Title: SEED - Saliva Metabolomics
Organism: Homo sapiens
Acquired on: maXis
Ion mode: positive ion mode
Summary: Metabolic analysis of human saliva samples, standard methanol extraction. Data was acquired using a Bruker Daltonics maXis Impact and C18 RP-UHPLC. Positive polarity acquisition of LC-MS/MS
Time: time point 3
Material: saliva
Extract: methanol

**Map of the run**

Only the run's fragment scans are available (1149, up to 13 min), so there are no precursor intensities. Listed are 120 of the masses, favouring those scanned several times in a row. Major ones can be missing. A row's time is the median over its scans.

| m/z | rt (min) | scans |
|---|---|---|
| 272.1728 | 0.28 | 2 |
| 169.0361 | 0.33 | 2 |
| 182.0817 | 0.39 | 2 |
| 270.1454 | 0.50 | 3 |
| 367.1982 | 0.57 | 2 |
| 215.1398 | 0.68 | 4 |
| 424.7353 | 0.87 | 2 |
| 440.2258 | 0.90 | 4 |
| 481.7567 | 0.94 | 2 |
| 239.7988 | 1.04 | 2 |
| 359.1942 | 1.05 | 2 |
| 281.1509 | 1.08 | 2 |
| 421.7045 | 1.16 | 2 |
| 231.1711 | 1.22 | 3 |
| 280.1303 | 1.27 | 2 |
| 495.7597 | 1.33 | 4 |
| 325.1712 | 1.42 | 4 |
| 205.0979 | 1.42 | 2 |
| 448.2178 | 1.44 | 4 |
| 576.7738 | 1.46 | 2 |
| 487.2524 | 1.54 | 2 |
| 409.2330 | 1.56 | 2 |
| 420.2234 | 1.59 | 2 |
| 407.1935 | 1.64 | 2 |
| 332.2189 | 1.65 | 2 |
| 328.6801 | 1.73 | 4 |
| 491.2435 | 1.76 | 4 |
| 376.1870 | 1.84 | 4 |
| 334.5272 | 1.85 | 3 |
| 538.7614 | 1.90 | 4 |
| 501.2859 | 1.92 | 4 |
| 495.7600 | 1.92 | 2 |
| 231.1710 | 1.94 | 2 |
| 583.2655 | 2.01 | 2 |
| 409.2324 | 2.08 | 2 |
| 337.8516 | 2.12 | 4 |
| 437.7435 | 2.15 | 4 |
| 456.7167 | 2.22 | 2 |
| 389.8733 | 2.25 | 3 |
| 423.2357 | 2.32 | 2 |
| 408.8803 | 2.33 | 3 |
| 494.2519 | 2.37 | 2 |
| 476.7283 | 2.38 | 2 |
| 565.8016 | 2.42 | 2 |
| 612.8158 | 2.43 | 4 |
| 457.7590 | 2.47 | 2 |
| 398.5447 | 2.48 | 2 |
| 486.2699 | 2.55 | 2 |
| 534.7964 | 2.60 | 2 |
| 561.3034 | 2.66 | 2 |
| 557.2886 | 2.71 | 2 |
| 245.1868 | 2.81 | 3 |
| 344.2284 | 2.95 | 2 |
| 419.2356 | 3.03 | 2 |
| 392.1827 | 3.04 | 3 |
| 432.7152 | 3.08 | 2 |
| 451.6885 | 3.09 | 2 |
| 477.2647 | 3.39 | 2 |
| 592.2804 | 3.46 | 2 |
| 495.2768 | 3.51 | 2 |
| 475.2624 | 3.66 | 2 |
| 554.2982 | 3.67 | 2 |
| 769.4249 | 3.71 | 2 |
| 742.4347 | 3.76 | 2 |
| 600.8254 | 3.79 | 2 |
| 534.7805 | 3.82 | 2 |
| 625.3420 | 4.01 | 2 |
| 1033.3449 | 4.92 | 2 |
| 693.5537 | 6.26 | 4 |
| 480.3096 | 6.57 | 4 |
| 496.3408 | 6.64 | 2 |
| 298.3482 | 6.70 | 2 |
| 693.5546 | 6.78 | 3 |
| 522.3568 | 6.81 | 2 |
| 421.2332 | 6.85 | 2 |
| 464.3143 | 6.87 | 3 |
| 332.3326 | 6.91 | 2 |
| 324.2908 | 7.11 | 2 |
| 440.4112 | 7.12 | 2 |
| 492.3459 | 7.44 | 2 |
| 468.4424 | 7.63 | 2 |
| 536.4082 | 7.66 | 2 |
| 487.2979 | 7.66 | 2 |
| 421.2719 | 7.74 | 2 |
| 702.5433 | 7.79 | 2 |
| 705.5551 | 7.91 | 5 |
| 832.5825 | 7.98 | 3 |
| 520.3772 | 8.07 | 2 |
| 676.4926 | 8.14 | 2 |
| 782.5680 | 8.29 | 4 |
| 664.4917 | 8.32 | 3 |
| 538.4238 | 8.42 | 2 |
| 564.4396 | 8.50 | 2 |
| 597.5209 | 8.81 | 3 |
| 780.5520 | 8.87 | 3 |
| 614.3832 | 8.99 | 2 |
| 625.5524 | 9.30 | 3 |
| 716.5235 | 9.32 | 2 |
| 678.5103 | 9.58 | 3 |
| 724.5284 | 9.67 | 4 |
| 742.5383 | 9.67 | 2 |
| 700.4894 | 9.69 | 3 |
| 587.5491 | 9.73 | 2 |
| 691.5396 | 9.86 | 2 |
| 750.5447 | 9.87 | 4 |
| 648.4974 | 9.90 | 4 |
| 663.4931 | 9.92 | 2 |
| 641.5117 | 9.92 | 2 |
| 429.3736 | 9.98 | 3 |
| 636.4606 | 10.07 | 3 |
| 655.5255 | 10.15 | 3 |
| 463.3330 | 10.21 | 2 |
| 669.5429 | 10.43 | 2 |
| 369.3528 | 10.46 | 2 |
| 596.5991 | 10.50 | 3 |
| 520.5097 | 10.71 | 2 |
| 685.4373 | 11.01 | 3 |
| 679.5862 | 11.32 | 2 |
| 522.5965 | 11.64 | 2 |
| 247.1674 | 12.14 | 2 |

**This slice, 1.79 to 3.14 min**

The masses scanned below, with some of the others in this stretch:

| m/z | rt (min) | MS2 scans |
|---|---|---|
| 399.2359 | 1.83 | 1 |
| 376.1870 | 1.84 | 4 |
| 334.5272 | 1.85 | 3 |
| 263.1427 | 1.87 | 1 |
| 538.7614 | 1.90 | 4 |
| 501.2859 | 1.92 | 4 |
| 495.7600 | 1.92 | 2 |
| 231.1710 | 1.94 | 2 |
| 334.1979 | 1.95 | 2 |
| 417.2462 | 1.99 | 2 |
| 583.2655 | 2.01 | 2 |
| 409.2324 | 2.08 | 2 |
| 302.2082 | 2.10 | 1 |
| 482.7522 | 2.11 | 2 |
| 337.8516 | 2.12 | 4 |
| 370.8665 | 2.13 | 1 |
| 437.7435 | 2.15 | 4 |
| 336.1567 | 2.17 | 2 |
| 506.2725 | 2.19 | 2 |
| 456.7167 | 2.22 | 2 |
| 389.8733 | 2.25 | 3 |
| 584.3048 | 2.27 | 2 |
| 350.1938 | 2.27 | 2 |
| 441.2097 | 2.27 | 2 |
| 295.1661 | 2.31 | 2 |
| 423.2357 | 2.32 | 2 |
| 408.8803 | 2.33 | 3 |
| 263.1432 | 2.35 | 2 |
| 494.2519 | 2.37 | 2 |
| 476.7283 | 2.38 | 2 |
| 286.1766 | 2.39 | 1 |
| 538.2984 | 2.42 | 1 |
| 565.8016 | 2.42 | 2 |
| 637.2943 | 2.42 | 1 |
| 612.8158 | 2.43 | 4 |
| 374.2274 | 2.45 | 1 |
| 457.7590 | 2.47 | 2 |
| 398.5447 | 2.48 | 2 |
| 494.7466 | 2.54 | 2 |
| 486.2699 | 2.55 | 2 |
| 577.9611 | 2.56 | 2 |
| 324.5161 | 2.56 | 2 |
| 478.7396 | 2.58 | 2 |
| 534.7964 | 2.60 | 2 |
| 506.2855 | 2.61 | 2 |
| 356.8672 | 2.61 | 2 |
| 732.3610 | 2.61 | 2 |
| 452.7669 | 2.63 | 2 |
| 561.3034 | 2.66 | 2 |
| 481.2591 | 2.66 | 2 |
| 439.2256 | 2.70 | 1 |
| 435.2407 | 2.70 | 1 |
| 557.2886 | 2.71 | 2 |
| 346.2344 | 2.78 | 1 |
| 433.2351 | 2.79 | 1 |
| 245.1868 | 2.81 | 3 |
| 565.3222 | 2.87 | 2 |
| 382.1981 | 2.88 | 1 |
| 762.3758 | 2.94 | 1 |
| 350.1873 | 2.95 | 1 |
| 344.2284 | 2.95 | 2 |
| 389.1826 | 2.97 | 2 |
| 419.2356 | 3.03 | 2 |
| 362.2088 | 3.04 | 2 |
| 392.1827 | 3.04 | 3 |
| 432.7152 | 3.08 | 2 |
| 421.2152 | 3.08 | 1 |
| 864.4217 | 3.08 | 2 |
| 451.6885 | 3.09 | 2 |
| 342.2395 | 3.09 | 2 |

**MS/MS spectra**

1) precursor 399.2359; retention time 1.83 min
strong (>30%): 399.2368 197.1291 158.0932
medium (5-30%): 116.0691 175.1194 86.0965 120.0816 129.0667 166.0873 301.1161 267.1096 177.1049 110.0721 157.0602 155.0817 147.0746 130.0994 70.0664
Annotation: C17H31N6O5+; most likely C17H30N6O5 as [M+H]+. No structure assigned. Estimated probability 0.90. Class: Polypeptides.
Annotated peaks: 70.0664 C4H8N+; 86.0965 C5H12N+; 110.0721 C5H8N3+; 120.0816 C8H10N+; 129.0667 C5H9N2O2+; 155.0817 C7H11N2O2+; 158.0932 C6H12N3O2+; 166.0873 C9H12NO2+; 175.1194 C6H15N4O2+; 197.1291 C10H17N2O2+; 267.1096 C11H15N4O4+ (loss of C6H16N2O); 399.2368 precursor
Structure candidates for C17H30N6O5 [M+H]+, most likely first: CC(C)CC(NC(=O)C1CCC(=O)N1)C(=O)NC(CCCN=C(N)N)C(=O)O, p=0.13; Pyroglutamylisoleucylarginine, CCC(C)C(NC(=O)C1CCC(=O)N1)C(=O)NC(CCCN=C(N)N)C(=O)O, p=0.08; other, p=0.79

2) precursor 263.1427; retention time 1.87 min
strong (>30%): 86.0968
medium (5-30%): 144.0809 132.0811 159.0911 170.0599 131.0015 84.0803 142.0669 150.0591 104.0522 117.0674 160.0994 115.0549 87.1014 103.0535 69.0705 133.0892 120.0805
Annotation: Best ion formula, uncertain: C11H23N2O3S+. This spectrum alone may not be enough to confirm it. Estimated probability 0.71.
Annotated peaks: 69.0705 C5H9+ (loss of C6H14N2O3S); 84.0803 C5H10N+ (loss of C6H13NO3S); 86.0968 C5H12N+ (loss of C6H11NO3S); 115.0549 C9H7+; 120.0805 C8H10N+; 132.0811 C9H10N+; 144.0809 C10H10N+; 150.0591 C5H12NO2S+ (loss of C6H11NO)
Structure candidates for C11H22N2O3S [M+H]+, most likely first: Leu-met, CSCCC(NC(=O)C(N)CC(C)C)C(=O)O, p=0.11; H-Ile-Met-OH, CCC(C)C(N)C(=O)NC(CCSC)C(=O)O, p=0.04; other, p=0.85

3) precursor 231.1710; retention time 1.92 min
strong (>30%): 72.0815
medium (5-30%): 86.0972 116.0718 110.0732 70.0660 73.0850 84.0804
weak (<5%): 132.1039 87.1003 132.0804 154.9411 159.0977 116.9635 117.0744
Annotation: C11H23N2O3+; most likely C11H22N2O3 as [M+H]+. No structure assigned. Estimated probability 0.98. Class: Carboxylic acids and derivatives.
Annotated peaks: 70.0660 C4H8N+ (loss of C7H15NO3); 72.0815 C4H10N+ (loss of C7H13NO3); 84.0804 C5H10N+ (loss of C6H13NO3); 86.0972 C5H12N+ (loss of C6H11NO3); 116.0718 C5H10NO2+ (loss of C6H13NO)

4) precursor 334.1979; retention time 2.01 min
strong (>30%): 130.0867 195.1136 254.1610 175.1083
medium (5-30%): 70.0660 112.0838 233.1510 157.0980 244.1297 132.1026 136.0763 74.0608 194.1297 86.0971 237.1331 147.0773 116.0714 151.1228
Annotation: C14H28N3O6+; most likely C14H27N3O6 as [M+H]+. No structure assigned. Estimated probability 0.96.
Annotated peaks: 70.0660 C4H8N+; 74.0608 C3H8NO+; 86.0971 C5H12N+; 116.0714 C5H10NO2+; 130.0867 C6H12NO2+; 132.1026 C6H14NO2+; 136.0763 C8H10NO+; 147.0773 C5H11N2O3+ (loss of C9H17NO3); 151.1228 C9H15N2+ (loss of C5H13NO6); 157.0980 C7H13N2O2+ (loss of C7H15NO4); 175.1083 C7H15N2O3+ (loss of C7H13NO3); 233.1510 C10H21N2O4+ (loss of C4H7NO2); 244.1297 C10H18N3O4+ (loss of C4H10O2); 254.1610 C10H24NO6+ (loss of C4H4N2)

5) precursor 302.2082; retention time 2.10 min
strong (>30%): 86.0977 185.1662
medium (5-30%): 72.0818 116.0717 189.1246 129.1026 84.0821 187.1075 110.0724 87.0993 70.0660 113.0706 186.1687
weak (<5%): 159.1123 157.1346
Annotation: [M+H]+ of C14H27N3O4; a weak lead is Val-Ala-Ile, CCC(C)C(NC(=O)C(C)NC(=O)C(N)C(C)C)C(=O)O or something close to it. Estimated probability 0.50.
Annotated peaks: 70.0660 C4H8N+; 72.0818 C4H10N+; 84.0821 C5H10N+; 86.0977 C5H12N+; 110.0724 C5H8N3+ (loss of C9H20O4); 113.0706 C5H9N2O+ (loss of C9H19NO3); 116.0717 C5H10NO2+ (loss of C9H18N2O2); 129.1026 C6H13N2O+ (loss of C8H15NO3); 185.1662 C10H21N2O+ (loss of C4H7NO3); 189.1246 C8H17N2O3+ (loss of C6H11NO)

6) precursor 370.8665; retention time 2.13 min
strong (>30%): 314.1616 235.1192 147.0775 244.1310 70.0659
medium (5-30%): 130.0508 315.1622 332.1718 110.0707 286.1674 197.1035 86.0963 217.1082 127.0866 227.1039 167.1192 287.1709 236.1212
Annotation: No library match. No confident formula. Fragments with one fitting formula: 167.1192 C9H15N2O+, 147.0775 C5H11N2O3+, 130.0508 C5H8NO3+, 86.0963 C5H12N+, 70.0659 C4H8N+.

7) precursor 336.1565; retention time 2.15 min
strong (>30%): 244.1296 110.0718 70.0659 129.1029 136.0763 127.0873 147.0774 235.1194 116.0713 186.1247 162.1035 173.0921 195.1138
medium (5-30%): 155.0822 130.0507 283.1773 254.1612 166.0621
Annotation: [M+H]+ of C16H21N3O5; probably Tyr-Gly-Pro, NC(Cc1ccc(O)cc1)C(=O)NCC(=O)N1CCCC1C(=O)O or a near isomer. Estimated probability 0.73. Class: Carboxylic acids and derivatives.
Annotated peaks: 70.0659 C4H8N+; 110.0718 C5H8N3+; 116.0713 C5H10NO2+; 127.0873 C6H11N2O+; 129.1029 C6H13N2O+; 130.0507 C5H8NO3+; 136.0763 C8H10NO+; 147.0774 C5H11N2O3+ (loss of C11H11NO2); 155.0822 C7H11N2O2+ (loss of C9H11NO3); 162.1035 C9H12N3+ (loss of C7H10O5); 166.0621 C7H8N3O2+ (loss of C9H14O3); 173.0921 C7H13N2O3+ (loss of C9H9NO2); 186.1247 C8H16N3O2+ (loss of C8H6O3); 195.1138 C10H15N2O2+ (loss of C6H7NO3); 244.1296 C10H18N3O4+ (loss of C6H4O)

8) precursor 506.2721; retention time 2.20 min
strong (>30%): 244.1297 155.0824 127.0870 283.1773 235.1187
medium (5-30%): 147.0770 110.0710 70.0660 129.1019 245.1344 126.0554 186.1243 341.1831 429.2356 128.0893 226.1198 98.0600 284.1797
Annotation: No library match. Ranked ion formulas (unconfirmed): C22H40N3O10+ 0.26. Fragments with one fitting formula: 155.0824 C7H11N2O2+, 147.0770 C5H11N2O3+, 70.0660 C4H8N+.

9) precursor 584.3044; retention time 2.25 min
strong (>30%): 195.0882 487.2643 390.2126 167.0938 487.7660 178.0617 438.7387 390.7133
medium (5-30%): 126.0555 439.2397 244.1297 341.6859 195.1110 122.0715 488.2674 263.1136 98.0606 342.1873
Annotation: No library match. No confident formula. Fragments with one fitting formula: 126.0555 C6H8NO2+, 122.0715 C6H8N3+, 98.0606 C5H8NO+.

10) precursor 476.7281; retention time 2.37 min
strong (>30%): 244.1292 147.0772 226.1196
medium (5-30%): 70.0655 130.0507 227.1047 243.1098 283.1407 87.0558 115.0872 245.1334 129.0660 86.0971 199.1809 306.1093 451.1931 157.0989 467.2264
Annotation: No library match. No confident formula. Fragments with one fitting formula: 147.0772 C5H11N2O3+, 130.0507 C5H8NO3+, 129.0660 C5H9N2O2+, 115.0872 C5H11N2O+, 87.0558 C3H7N2O+, 86.0971 C5H12N+, 70.0655 C4H8N+.

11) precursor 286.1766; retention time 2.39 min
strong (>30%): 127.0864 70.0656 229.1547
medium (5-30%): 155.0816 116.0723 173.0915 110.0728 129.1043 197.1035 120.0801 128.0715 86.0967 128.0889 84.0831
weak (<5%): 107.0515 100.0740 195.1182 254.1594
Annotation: C13H24N3O4+; most likely C13H23N3O4 as [M+H]+. No structure assigned. Estimated probability 0.97.
Annotated peaks: 70.0656 C4H8N+; 86.0967 C5H12N+; 127.0864 C6H11N2O+ (loss of C7H13NO3); 128.0715 C6H10NO2+ (loss of C7H14N2O2); 155.0816 C7H11N2O2+ (loss of C6H13NO2); 229.1547 C11H21N2O3+ (loss of C2H3NO)

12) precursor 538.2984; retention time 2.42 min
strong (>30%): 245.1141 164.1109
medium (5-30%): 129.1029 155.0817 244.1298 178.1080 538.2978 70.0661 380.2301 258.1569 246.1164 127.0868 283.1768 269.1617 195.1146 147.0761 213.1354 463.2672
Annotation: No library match. No confident formula. Fragments with one fitting formula: 129.1029 C6H13N2O+, 70.0661 C4H8N+.

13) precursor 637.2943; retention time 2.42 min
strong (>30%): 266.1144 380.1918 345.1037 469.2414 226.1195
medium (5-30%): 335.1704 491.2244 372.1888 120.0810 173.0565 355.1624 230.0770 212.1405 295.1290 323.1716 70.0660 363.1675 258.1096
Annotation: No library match. No confident formula. Fragments with one fitting formula: 173.0565 C6H9N2O4+, 120.0810 C8H10N+, 70.0660 C4H8N+.

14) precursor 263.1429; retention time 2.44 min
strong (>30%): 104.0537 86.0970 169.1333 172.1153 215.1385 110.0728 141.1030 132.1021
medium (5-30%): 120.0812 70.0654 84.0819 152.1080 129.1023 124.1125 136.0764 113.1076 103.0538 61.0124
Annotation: C11H23N2O3S+; most likely C11H22N2O3S as [M+H]+. No structure assigned. Estimated probability 0.99. Class: Carboxylic acids and derivatives.
Annotated peaks: 70.0654 C4H8N+ (loss of C7H15NO3S); 84.0819 C5H10N+ (loss of C6H13NO3S); 86.0970 C5H12N+ (loss of C6H11NO3S); 103.0538 C8H7+; 104.0537 C4H10NS+ (loss of C7H13NO3); 113.1076 C6H13N2+ (loss of C5H10O3S); 120.0812 C8H10N+; 124.1125 C8H14N+ (loss of C3H9NO3S); 129.1023 C6H13N2O+ (loss of C5H10O2S); 132.1021 C6H14NO2+ (loss of C5H9NOS); 136.0764 C8H10NO+; 141.1030 C7H13N2O+ (loss of C4H10O2S); 152.1080 C9H14NO+; 169.1333 C9H17N2O+ (loss of C2H6O2S); 172.1153 C9H18NS+ (loss of C2H5NO3)
Structure candidates for C11H22N2O3S [M+H]+, most likely first: methionylisoleucine, CCC(C)C(NC(=O)C(N)CCSC)C(=O)O, p=0.45; other, p=0.55

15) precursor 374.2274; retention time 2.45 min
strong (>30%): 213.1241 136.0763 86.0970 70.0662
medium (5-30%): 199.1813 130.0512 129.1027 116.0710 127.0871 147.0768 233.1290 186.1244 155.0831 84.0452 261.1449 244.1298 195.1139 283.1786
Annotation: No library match. No confident formula. Fragments with one fitting formula: 147.0768 C5H11N2O3+, 136.0763 C8H10NO+, 130.0512 C5H8NO3+, 127.0871 C6H11N2O+, 116.0710 C5H10NO2+, 86.0970 C5H12N+, 84.0452 C4H6NO+, 70.0662 C4H8N+.

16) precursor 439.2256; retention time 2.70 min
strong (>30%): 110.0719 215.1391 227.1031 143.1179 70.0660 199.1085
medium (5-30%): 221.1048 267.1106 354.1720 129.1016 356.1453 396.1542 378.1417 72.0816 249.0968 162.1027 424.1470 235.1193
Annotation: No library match. No confident formula. Fragments with one fitting formula: 162.1027 C9H12N3+, 110.0719 C5H8N3+, 72.0816 C4H10N+, 70.0660 C4H8N+.

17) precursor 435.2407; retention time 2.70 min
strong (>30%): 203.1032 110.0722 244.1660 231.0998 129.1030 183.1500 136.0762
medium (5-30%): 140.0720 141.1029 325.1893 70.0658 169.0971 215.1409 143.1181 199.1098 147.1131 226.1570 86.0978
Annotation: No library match. No confident formula. Fragments with one fitting formula: 147.1131 C6H15N2O2+, 141.1029 C7H13N2O+, 140.0720 C7H10NO2+, 129.1030 C6H13N2O+, 70.0658 C4H8N+.

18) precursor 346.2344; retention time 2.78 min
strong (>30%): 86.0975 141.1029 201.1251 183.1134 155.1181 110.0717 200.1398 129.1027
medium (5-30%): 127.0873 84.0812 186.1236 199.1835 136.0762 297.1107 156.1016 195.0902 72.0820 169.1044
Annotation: C16H32N3O5+; most likely C16H31N3O5 as [M+H]+. No structure assigned. Estimated probability 0.71.
Annotated peaks: 72.0820 C4H10N+; 84.0812 C5H10N+; 86.0975 C5H12N+; 110.0717 C5H8N3+; 127.0873 C6H11N2O+; 129.1027 C6H13N2O+; 136.0762 C8H10NO+; 141.1029 C7H13N2O+; 155.1181 C8H15N2O+ (loss of C8H17NO4); 183.1134 C9H15N2O2+ (loss of C7H17NO3); 186.1236 C8H16N3O2+ (loss of C8H16O3); 200.1398 C9H18N3O2+ (loss of C7H14O3); 201.1251 C9H17N2O3+ (loss of C7H15NO2)

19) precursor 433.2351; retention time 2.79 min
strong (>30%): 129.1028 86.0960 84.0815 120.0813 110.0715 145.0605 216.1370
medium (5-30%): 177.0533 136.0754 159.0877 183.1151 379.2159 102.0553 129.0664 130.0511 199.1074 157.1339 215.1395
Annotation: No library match. No confident formula. Fragments with one fitting formula: 130.0511 C5H8NO3+, 129.1028 C6H13N2O+, 129.0664 C5H9N2O2+, 120.0813 C8H10N+, 110.0715 C5H8N3+, 102.0553 C4H8NO2+, 84.0815 C5H10N+.

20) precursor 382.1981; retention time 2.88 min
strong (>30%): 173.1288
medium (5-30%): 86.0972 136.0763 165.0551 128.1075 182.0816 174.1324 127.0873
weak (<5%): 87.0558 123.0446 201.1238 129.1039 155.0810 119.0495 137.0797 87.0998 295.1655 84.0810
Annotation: C18H28N3O6+; most likely C18H27N3O6 as [M+H]+. No structure assigned. Estimated probability 1.00. Class: Polypeptides.
Annotated peaks: 86.0972 C5H12N+; 87.0558 C3H7N2O+; 127.0873 C6H11N2O+; 128.1075 C7H14NO+; 136.0763 C8H10NO+; 165.0551 C9H9O3+; 173.1288 C8H17N2O2+; 182.0816 C9H12NO3+
Structure candidates for C18H27N3O6 [M+H]+, most likely first: Ser-Leu-Tyr, CC(C)CC(NC(=O)C(N)CO)C(=O)NC(Cc1ccc(O)cc1)C(=O)O, p=0.06; Ser-Ile-Tyr, CCC(C)C(NC(=O)C(N)CO)C(=O)NC(Cc1ccc(O)cc1)C(=O)O, p=0.04; other, p=0.90

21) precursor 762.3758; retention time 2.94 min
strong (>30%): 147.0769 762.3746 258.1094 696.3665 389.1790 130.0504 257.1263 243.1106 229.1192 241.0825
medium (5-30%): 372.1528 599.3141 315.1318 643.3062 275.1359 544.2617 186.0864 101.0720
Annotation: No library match. No confident formula. Fragments with one fitting formula: 147.0769 C5H11N2O3+, 130.0504 C5H8NO3+, 101.0720 C4H9N2O+.

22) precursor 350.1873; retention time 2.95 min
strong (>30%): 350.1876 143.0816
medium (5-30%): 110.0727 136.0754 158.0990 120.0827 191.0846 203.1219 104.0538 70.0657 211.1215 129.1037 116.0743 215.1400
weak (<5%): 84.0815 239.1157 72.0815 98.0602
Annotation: Best ion formula, uncertain: C21H24N3O2+. Estimated probability 0.66.
Annotated peaks: 70.0657 C4H8N+; 72.0815 C4H10N+; 84.0815 C5H10N+; 98.0602 C5H8NO+; 129.1037 C6H13N2O+; 136.0754 C8H10NO+; 143.0816 C6H11N2O2+; 350.1876 precursor

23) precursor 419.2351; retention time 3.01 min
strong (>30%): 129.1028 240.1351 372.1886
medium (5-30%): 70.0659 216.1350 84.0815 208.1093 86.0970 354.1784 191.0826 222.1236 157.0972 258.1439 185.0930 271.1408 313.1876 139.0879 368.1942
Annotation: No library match. No confident formula. Fragments with one fitting formula: 139.0879 C7H11N2O+, 129.1028 C6H13N2O+, 86.0970 C5H12N+, 84.0815 C5H10N+, 70.0659 C4H8N+.

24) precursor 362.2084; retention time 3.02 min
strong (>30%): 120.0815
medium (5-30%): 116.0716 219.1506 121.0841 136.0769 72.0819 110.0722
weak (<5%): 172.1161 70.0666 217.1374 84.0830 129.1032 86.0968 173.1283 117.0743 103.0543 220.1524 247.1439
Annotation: [M+H]+ of C19H27N3O4; a weak lead is Phe-Val-Pro, CC(C)C(NC(=O)C(N)Cc1ccccc1)C(=O)N1CCCC1C(=O)O or something close to it. Estimated probability 0.53. Class: Carboxylic acids and derivatives.
Annotated peaks: 72.0819 C4H10N+; 110.0722 C5H8N3+; 116.0716 C5H10NO2+; 120.0815 C8H10N+; 136.0769 C8H10NO+; 219.1506 C13H19N2O+ (loss of C6H9NO3)

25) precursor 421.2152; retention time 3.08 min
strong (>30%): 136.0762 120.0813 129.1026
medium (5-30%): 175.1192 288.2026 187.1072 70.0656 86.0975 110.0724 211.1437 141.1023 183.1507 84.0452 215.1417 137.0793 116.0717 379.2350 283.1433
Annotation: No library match. No confident formula. Fragments with one fitting formula: 136.0762 C8H10NO+, 120.0813 C8H10N+, 116.0717 C5H10NO2+, 86.0975 C5H12N+, 84.0452 C4H6NO+, 70.0656 C4H8N+.

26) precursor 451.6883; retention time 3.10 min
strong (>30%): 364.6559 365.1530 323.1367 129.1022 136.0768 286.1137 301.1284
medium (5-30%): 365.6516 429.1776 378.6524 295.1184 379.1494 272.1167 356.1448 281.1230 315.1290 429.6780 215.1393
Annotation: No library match. No confident formula. Fragments with one fitting formula: 136.0768 C8H10NO+.

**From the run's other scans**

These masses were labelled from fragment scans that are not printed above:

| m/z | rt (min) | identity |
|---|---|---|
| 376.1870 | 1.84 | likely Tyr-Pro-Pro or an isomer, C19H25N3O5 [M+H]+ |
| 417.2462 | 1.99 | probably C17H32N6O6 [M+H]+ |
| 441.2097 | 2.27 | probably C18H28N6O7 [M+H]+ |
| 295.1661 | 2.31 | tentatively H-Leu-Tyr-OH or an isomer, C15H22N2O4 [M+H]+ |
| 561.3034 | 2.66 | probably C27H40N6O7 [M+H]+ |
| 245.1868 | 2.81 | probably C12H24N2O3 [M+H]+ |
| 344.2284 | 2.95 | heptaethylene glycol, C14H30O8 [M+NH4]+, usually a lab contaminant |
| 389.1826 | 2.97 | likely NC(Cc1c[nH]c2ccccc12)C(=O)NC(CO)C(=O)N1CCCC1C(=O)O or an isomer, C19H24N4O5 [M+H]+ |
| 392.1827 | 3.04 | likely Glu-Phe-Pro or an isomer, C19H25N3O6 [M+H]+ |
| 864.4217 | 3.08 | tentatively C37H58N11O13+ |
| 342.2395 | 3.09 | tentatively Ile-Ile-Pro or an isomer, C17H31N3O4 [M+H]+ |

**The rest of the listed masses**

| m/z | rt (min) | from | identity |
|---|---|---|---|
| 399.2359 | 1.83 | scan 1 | probably C17H30N6O5 [M+H]+ |
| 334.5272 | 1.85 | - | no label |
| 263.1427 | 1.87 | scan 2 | tentatively C11H23N2O3S+ |
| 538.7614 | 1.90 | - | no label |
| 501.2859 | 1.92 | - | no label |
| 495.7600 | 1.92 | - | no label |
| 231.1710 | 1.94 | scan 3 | probably C11H22N2O3 [M+H]+ |
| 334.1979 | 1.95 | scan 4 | probably C14H27N3O6 [M+H]+ |
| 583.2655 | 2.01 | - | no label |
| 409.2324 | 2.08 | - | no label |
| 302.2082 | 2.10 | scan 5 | tentatively Val-Ala-Ile or an isomer, C14H27N3O4 [M+H]+ |
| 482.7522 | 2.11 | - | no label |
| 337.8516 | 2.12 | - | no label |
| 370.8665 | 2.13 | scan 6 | no label |
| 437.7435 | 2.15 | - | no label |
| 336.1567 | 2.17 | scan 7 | likely Tyr-Gly-Pro or an isomer, C16H21N3O5 [M+H]+ |
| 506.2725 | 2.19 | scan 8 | no label |
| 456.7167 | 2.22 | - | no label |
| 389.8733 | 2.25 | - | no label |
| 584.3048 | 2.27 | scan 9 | no label |
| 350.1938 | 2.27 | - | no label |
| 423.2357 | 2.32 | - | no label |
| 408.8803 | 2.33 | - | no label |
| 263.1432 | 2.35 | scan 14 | probably C11H22N2O3S [M+H]+ |
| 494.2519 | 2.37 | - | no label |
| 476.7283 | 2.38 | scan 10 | no label |
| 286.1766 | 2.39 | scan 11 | probably C13H23N3O4 [M+H]+ |
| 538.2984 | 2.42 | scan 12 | no label |
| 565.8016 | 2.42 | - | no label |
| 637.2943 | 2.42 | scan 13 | no label |
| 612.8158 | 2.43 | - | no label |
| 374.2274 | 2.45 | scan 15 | no label |
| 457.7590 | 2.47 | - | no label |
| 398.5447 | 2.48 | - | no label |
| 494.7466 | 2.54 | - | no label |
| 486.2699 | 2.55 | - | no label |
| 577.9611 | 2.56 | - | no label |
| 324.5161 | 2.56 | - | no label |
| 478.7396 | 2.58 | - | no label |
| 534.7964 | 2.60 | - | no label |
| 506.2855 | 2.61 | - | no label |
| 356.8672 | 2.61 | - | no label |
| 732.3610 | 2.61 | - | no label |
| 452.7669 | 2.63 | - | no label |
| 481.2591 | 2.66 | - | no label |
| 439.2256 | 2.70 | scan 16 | no label |
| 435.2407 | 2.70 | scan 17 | no label |
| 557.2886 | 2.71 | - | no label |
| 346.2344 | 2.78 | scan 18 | probably C16H31N3O5 [M+H]+ |
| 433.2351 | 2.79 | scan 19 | no label |
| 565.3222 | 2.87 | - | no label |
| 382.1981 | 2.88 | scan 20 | probably C18H27N3O6 [M+H]+ |
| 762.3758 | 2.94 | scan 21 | no label |
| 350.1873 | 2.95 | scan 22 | tentatively C21H24N3O2+ |
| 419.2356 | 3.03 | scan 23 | no label |
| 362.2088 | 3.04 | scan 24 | tentatively Phe-Val-Pro or an isomer, C19H27N3O4 [M+H]+ |
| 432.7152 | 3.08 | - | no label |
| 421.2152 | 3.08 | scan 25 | no label |
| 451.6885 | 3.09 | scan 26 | no label |